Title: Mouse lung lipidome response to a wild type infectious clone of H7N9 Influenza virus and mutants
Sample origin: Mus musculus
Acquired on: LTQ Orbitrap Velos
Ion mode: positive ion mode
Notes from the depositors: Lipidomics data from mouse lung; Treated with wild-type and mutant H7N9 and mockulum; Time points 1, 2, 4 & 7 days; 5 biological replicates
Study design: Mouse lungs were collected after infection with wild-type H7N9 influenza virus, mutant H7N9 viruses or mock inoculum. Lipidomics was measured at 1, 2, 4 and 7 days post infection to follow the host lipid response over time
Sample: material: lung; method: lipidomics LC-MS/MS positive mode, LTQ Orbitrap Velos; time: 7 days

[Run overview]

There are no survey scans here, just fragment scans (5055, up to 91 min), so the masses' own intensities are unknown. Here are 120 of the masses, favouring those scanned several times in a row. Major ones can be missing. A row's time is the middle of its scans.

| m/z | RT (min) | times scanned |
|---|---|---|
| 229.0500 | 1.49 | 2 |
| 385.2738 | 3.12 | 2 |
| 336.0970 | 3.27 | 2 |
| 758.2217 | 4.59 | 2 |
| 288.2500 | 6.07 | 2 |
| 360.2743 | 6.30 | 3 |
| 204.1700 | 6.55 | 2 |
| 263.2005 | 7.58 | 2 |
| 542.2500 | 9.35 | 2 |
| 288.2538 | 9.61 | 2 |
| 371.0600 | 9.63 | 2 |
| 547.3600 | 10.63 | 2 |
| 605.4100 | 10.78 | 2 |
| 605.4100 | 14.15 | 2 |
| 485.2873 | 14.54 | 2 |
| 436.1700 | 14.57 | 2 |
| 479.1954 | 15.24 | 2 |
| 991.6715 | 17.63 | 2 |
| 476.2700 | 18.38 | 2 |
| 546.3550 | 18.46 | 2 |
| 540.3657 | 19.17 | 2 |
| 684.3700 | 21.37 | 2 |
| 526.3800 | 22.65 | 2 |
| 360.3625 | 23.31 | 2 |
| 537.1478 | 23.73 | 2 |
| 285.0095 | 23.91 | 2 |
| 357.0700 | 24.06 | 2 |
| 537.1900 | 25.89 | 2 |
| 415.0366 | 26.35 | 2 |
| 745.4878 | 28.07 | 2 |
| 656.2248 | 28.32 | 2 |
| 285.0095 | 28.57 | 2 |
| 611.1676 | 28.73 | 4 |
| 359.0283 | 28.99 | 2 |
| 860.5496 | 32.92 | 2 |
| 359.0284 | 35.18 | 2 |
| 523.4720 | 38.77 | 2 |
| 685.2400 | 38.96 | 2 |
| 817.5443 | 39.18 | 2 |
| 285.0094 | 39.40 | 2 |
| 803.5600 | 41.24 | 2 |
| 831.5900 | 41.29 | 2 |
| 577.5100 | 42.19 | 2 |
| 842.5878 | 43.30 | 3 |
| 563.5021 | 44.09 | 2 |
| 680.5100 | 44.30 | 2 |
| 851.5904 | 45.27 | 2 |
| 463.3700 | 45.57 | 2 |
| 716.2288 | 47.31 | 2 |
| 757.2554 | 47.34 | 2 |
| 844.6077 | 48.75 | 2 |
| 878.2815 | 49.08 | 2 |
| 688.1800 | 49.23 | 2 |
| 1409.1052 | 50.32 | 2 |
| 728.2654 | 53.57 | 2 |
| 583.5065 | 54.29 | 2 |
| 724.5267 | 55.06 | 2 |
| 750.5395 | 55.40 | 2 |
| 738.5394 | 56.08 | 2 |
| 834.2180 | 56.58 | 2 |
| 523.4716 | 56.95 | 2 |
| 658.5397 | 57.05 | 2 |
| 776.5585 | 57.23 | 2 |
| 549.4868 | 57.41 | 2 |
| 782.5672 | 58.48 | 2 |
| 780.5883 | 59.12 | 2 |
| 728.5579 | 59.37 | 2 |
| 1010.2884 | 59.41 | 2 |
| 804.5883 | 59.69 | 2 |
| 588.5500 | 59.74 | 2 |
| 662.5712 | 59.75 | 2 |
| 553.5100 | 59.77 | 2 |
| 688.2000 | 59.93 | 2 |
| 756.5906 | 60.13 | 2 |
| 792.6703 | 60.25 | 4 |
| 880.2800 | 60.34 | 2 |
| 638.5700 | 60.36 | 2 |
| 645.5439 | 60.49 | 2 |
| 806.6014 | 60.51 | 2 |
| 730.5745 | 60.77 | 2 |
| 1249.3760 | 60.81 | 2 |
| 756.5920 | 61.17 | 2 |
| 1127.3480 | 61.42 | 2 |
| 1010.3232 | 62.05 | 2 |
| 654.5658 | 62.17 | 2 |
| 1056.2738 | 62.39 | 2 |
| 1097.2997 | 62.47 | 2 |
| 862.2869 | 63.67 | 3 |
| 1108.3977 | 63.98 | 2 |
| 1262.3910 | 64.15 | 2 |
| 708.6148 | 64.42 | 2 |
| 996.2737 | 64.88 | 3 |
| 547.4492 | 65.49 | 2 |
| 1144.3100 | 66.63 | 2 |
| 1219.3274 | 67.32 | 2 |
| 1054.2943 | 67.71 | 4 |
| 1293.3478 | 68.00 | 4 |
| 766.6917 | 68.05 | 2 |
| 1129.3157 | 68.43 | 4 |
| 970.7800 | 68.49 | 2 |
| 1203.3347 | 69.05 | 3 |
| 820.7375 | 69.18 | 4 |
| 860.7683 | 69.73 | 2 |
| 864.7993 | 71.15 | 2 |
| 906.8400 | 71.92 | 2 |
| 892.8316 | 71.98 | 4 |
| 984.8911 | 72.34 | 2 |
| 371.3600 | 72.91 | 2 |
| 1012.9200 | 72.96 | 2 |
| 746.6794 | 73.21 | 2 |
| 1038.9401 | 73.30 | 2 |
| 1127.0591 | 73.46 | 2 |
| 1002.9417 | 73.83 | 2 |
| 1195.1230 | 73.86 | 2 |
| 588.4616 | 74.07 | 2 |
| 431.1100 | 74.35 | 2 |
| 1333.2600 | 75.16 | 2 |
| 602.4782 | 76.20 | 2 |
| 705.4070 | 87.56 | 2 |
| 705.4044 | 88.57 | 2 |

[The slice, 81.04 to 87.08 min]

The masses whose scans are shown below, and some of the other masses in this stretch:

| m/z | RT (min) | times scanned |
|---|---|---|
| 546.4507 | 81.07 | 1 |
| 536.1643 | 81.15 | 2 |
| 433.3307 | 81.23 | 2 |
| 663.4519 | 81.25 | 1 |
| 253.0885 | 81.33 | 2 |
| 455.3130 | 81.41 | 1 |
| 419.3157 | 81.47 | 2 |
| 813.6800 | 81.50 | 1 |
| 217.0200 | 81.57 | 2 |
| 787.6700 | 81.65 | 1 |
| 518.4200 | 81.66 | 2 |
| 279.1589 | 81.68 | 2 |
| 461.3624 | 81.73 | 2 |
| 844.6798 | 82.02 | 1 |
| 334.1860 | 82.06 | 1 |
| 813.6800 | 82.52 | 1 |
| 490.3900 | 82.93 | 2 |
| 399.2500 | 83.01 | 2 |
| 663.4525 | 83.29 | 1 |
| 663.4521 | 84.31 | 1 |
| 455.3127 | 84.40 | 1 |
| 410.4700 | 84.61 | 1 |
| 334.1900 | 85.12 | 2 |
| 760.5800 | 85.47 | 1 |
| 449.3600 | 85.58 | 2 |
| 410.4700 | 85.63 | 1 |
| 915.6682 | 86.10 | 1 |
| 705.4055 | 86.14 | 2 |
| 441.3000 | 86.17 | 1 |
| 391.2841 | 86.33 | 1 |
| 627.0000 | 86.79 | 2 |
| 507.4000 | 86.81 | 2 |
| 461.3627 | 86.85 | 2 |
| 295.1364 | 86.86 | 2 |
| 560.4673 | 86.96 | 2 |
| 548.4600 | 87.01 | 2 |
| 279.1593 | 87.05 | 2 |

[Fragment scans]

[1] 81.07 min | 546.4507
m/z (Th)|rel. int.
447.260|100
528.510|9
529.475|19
Tentative composition C34H60NO4+. This scan alone may not settle the call. Much of the strong signal is not assigned to this ion.

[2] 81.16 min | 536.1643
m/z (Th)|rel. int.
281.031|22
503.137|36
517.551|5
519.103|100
Reads as siloxane background ion. This scan alone may not settle the call. Confidence 0.93.

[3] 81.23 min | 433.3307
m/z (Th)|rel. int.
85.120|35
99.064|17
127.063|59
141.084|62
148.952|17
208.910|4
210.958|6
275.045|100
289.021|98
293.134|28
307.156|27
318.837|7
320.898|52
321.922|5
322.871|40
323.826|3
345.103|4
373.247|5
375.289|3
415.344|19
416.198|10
Tentative composition C27H45O4+. Another ion of the same compound would help confirm this. Much of the strong signal is not assigned to this ion.

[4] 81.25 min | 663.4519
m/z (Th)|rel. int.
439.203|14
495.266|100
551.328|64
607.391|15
[M+H]+ of C42H63O4P, probably Tris(2,4-di-tert-butylphenyl)phosphate, CC(C)(C)c1ccc(OP(=O)(Oc2ccc(C(C)(C)C)cc2C(C)(C)C)Oc2ccc(C(C)(C)C)cc2C(C)(C)C)c(C(C)(C)C)c1. Confidence 0.80. Class: Organic phosphoric acids and derivatives.
Structure candidates for C42H63O4P [M+H]+, most likely first: Tris(2,4-di-tert-butylphenyl)phosphate, CC(C)(C)c1ccc(OP(=O)(Oc2ccc(C(C)(C)C)cc2C(C)(C)C)Oc2ccc(C(C)(C)C)cc2C(C)(C)C)c(C(C)(C)C)c1: 0.80 | tris(3,5-ditert-butylphenyl) phosphate, CC(C)(C)c1cc(OP(=O)(Oc2cc(C(C)(C)C)cc(C(C)(C)C)c2)Oc2cc(C(C)(C)C)cc(C(C)(C)C)c2)cc(C(C)(C)C)c1: 0.04 | something else: 0.16
Peak assignments: 439.203 C26H32O4P+ | 495.266 C30H40O4P+ | 551.328 C34H48O4P+ | 607.391 C38H56O4P+ (loss of C4H8)

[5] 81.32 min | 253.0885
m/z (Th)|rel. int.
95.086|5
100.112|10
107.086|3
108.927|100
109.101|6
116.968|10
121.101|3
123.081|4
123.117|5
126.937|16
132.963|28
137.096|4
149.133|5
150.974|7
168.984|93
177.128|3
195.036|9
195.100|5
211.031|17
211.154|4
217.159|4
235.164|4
Small ions: 149.133 C11H17+, 109.101 C8H13+, 95.086 C7H11+. No formula scored well. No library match.

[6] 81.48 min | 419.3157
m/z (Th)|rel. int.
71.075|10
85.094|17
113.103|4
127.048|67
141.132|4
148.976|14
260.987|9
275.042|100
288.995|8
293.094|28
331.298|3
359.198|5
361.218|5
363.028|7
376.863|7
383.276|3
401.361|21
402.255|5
Ion formula C26H43O4+; adduct and structure open. This scan alone may not settle the call. Much of the strong signal is not assigned to this ion.

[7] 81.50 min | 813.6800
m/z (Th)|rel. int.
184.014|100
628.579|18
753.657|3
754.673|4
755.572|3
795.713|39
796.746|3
Tentatively the lipid SM 42:2;O2 (C47H93N2O6P, [M+H]+). This scan alone may not settle the call. Confidence 0.56.
Peak assignments: 628.579 C38H79NO3P+

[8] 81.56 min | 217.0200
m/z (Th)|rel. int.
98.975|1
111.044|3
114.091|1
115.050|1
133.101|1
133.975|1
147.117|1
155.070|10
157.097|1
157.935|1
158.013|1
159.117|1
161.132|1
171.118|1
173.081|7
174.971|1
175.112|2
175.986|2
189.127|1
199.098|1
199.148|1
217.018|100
No formula scored well. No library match.

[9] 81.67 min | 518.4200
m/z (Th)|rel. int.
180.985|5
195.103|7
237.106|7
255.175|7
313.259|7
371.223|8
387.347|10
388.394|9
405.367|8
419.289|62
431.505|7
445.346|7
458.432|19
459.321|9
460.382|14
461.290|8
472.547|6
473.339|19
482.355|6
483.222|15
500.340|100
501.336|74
Tentative composition C32H56NO4+. This scan alone may not settle the call. Much of the strong signal is not assigned to this ion.

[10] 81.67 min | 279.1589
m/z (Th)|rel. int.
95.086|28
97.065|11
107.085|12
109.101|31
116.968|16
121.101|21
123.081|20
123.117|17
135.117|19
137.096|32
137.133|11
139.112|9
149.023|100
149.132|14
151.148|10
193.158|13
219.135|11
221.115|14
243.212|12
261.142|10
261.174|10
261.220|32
Likely formula C16H22O4 ([M+H]+, ion C16H23O4+). Confidence 0.70. Class: Benzene and substituted derivatives.
Peak assignments: 95.086 C7H11+ | 97.065 C6H9O+ | 107.085 C8H11+ | 109.101 C8H13+ | 121.101 C9H13+ | 123.081 C8H11O+ | 123.117 C9H15+ | 135.117 C10H15+ | 137.096 C9H13O+ | 137.133 C10H17+ | 139.112 C9H15O+ | 149.023 C8H5O3+ | 149.132 C11H17+ | 151.148 C11H19+

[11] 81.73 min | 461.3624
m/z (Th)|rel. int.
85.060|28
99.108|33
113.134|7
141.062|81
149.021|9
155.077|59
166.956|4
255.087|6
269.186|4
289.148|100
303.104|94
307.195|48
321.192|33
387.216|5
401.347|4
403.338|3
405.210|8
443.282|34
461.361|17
Ion formula C29H49O4+; adduct and structure open. This scan alone may not settle the call. Much of the strong signal is not assigned to this ion.

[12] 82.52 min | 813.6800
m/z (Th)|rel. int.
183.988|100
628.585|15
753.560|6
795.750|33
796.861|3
Tentative composition C47H94N2O6P+.

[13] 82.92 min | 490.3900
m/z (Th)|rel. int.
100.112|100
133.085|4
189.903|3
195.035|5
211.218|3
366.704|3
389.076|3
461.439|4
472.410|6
Tentative composition C30H52NO4+. This scan alone may not settle the call. Confidence 0.79.
Peak assignments: 100.112 C6H14N+

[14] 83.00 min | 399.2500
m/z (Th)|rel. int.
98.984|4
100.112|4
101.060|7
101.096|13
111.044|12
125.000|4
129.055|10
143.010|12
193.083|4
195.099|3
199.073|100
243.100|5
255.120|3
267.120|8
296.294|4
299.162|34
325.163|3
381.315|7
Tentative: Tri(butoxyethyl)phosphate (C18H39O7P, [M+H]+), CCCCOCCOP(=O)(OCCOCCCC)OCCOCCCC, or a close isomer. (Organic acids and derivatives / Organic phosphoric acids and derivatives).
Peak assignments: 98.984 H4O4P+ | 101.096 C6H13O+ | 125.000 C2H6O4P+ | 143.010 C2H8O5P+ | 199.073 C6H16O5P+ | 243.100 C8H20O6P+ | 299.162 C12H28O6P+

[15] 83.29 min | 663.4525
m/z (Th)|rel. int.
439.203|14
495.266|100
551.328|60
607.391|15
[M+H]+, C42H63O4P, CC(C)(C)c1ccc(OP(=O)(Oc2ccc(C(C)(C)C)cc2C(C)(C)C)Oc2ccc(C(C)(C)C)cc2C(C)(C)C)c(C(C)(C)C)c1, Tris(2,4-di-tert-butylphenyl)phosphate [level 2]. Belongs to Organic acids and derivatives > Organic phosphoric acids and derivatives.
Peak assignments: 439.203 C26H32O4P+ | 495.266 C30H40O4P+ | 551.328 C34H48O4P+ | 607.391 C38H56O4P+ (loss of C4H8)

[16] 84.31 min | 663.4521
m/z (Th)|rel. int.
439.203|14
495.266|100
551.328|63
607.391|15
Putatively Tris(2,4-di-tert-butylphenyl)phosphate (C42H63O4P, [M+H]+): CC(C)(C)c1cc(C(C)(C)C)ccc1OP(=O)(Oc1ccc(C(C)(C)C)cc1C(C)(C)C)Oc1ccc(C(C)(C)C)cc1C(C)(C)C. Class: Organic phosphoric acids and derivatives.
Peak assignments: 439.203 C26H32O4P+ | 495.266 C30H40O4P+ | 551.328 C34H48O4P+ | 607.391 C38H56O4P+ (loss of C4H8)

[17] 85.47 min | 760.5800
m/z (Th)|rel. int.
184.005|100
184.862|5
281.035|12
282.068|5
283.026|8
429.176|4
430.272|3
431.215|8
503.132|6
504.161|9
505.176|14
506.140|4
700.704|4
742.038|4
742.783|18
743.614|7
Tentative composition C42H83NO8P+. This scan alone may not settle the call. Much of the strong signal is not assigned to this ion.

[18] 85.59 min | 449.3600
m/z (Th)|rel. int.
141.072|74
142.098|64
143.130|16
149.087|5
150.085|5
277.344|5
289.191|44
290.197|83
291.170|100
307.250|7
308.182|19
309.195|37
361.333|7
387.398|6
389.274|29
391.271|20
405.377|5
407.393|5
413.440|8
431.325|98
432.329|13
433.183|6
No formula scored well. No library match.

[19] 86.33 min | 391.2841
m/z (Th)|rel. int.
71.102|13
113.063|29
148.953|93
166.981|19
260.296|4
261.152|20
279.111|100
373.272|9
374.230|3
Tentative composition C24H39O4+. Much of the strong signal is not assigned to this ion.

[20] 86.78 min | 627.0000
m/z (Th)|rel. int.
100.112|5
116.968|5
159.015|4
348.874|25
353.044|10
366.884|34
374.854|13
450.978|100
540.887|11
Reads as inorganic or metal-containing ion. Confidence 0.80.

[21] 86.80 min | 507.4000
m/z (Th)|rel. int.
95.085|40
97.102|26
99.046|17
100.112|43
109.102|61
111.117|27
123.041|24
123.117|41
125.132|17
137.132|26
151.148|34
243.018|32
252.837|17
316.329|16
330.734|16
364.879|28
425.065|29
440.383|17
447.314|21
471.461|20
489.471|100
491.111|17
Small ions: 151.148 C11H19+, 125.132 C9H17+, 123.117 C9H15+, 111.117 C8H15+, 109.102 C8H13+, 100.112 C6H14N+, 97.102 C7H13+, 95.085 C7H11+. No formula scored well. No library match.

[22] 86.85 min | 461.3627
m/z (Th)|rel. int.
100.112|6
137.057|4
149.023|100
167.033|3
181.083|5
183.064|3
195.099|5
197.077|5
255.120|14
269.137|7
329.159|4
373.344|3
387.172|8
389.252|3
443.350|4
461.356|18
Likely formula C29H48O4 ([M+H]+, ion C29H49O4+). Confidence 0.86. Class: Benzene and substituted derivatives. This scan alone may not settle the call.
Structure candidates for C29H48O4 [M+H]+, most likely first: 1-O-decyl 2-O-undecyl benzene-1,2-dicarboxylate, CCCCCCCCCCCOC(=O)c1ccccc1C(=O)OCCCCCCCCCC: 0.13 | 2-henicosoxycarbonylbenzoic acid, CCCCCCCCCCCCCCCCCCCCCOC(=O)c1ccccc1C(=O)O: 0.08 | something else: 0.79
Peak assignments: 149.023 C8H5O3+ | 443.350 C29H47O3+ (loss of H2O)

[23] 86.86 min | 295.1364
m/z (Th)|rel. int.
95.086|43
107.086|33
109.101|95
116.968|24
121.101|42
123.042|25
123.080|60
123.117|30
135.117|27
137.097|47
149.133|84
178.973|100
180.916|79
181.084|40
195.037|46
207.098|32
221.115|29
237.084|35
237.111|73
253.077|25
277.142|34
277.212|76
Reads as siloxane background ion. This scan alone may not settle the call. Confidence 0.93.

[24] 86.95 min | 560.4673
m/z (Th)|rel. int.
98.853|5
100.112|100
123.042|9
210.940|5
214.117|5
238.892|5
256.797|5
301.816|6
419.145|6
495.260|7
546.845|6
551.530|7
Tentative composition C35H62NO4+. Confidence 0.65.
Peak assignments: 100.112 C6H14N+

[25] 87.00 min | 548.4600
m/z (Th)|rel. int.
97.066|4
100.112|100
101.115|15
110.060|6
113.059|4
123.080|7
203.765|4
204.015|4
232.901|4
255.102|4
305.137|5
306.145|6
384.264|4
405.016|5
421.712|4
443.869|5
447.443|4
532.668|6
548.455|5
Small ions: 123.080 C8H11O+, 100.112 C6H14N+. No formula scored well. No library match.

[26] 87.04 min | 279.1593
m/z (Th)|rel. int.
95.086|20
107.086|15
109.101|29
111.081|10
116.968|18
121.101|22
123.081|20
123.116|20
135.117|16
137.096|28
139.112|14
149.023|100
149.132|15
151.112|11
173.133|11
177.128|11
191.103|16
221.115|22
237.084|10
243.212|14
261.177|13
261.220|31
Likely formula C16H22O4 ([M+H]+, ion C16H23O4+). Confidence 0.84. Class: Benzene and substituted derivatives.
Structure candidates for C16H22O4 [M+H]+, most likely first: Dibutyl phthalate, CCCCOC(=O)c1ccccc1C(=O)OCCCC: 0.20 | Diisobutyl phthalate, CC(C)COC(=O)c1ccccc1C(=O)OCC(C)C: 0.09 | MEHP, CCCCC(CC)COC(=O)c1ccccc1C(=O)O: 0.05 | Octyl hydrogen phthalate, CCCCCCCCOC(=O)c1ccccc1C(=O)O: 0.05 | something else: 0.61
Peak assignments: 95.086 C7H11+ | 107.086 C8H11+ | 109.101 C8H13+ | 111.081 C7H11O+ | 121.101 C9H13+ | 123.081 C8H11O+ | 123.116 C9H15+ | 135.117 C10H15+ | 137.096 C9H13O+ | 139.112 C9H15O+ | 149.023 C8H5O3+ | 149.132 C11H17+ | 151.112 C10H15O+ | 173.133 C13H17+ | 177.128 C12H17O+

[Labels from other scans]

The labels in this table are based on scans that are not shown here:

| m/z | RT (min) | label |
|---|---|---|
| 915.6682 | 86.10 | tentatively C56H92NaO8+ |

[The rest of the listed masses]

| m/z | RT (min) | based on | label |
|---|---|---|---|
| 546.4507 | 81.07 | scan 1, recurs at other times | tentatively C34H60NO4+ (the spectrum may be mixed) (perhaps background, or a peak's tail) |
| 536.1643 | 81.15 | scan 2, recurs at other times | probably a siloxane background ion (perhaps background, or a peak's tail) |
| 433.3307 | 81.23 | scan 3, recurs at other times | tentatively C27H45O4+ (the spectrum may be mixed) (perhaps background, or a peak's tail) |
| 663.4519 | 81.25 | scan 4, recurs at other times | likely Tris(2,4-di-tert-butylphenyl)phosphate, C42H63O4P [M+H]+, usually a lab contaminant (perhaps background, or a peak's tail) |
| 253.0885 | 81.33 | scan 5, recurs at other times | unknown (perhaps background, or a peak's tail) |
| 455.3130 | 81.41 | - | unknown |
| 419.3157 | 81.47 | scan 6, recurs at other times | probably C26H43O4+ (the spectrum may be mixed) (perhaps background, or a peak's tail) |
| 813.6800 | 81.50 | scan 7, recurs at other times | tentatively SM 42:2;O2, C47H93N2O6P [M+H]+ (perhaps background, or a peak's tail) |
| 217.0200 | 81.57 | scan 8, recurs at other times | unknown (perhaps background, or a peak's tail) |
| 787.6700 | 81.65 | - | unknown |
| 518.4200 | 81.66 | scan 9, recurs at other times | tentatively C32H56NO4+ (the spectrum may be mixed) (perhaps background, or a peak's tail) |
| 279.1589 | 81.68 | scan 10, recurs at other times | probably C16H22O4 [M+H]+ (perhaps background, or a peak's tail) |
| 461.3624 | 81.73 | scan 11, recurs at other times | probably C29H49O4+ (the spectrum may be mixed) (perhaps background, or a peak's tail) |
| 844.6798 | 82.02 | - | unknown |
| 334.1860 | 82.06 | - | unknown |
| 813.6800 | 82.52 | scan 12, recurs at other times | tentatively C47H94N2O6P+ (perhaps background, or a peak's tail) |
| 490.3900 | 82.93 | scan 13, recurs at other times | tentatively C30H52NO4+ (perhaps background, or a peak's tail) |
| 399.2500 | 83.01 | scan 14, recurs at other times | tentatively Tri(butoxyethyl)phosphate or an isomer, C18H39O7P [M+H]+, usually a lab contaminant (perhaps background, or a peak's tail) |
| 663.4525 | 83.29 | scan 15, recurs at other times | putatively Tris(2,4-di-tert-butylphenyl)phosphate, C42H63O4P [M+H]+, usually a lab contaminant (perhaps background, or a peak's tail) |
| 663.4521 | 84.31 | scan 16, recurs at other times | putatively Tris(2,4-di-tert-butylphenyl)phosphate, C42H63O4P [M+H]+, usually a lab contaminant (perhaps background, or a peak's tail) |
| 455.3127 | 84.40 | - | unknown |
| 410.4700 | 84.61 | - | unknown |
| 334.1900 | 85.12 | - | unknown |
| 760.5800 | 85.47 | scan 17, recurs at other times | tentatively C42H83NO8P+ (the spectrum may be mixed) (perhaps background, or a peak's tail) |
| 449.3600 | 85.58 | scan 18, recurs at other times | unknown (perhaps background, or a peak's tail) |
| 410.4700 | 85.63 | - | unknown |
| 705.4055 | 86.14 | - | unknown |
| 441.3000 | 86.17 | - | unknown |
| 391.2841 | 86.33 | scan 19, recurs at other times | tentatively C24H39O4+ (the spectrum may be mixed) (perhaps background, or a peak's tail) |
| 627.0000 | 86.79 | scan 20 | probably an inorganic or metal-containing ion |
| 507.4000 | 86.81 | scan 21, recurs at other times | unknown (perhaps background, or a peak's tail) |
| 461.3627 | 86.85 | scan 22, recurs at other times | probably C29H48O4 [M+H]+ (perhaps background, or a peak's tail) |
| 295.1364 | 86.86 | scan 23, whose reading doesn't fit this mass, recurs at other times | unknown (perhaps background, or a peak's tail) |
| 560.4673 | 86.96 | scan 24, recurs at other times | tentatively C35H62NO4+ (perhaps background, or a peak's tail) |
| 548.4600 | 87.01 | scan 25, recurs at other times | unknown (perhaps background, or a peak's tail) |
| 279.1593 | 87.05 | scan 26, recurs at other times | probably C16H22O4 [M+H]+ (perhaps background, or a peak's tail) |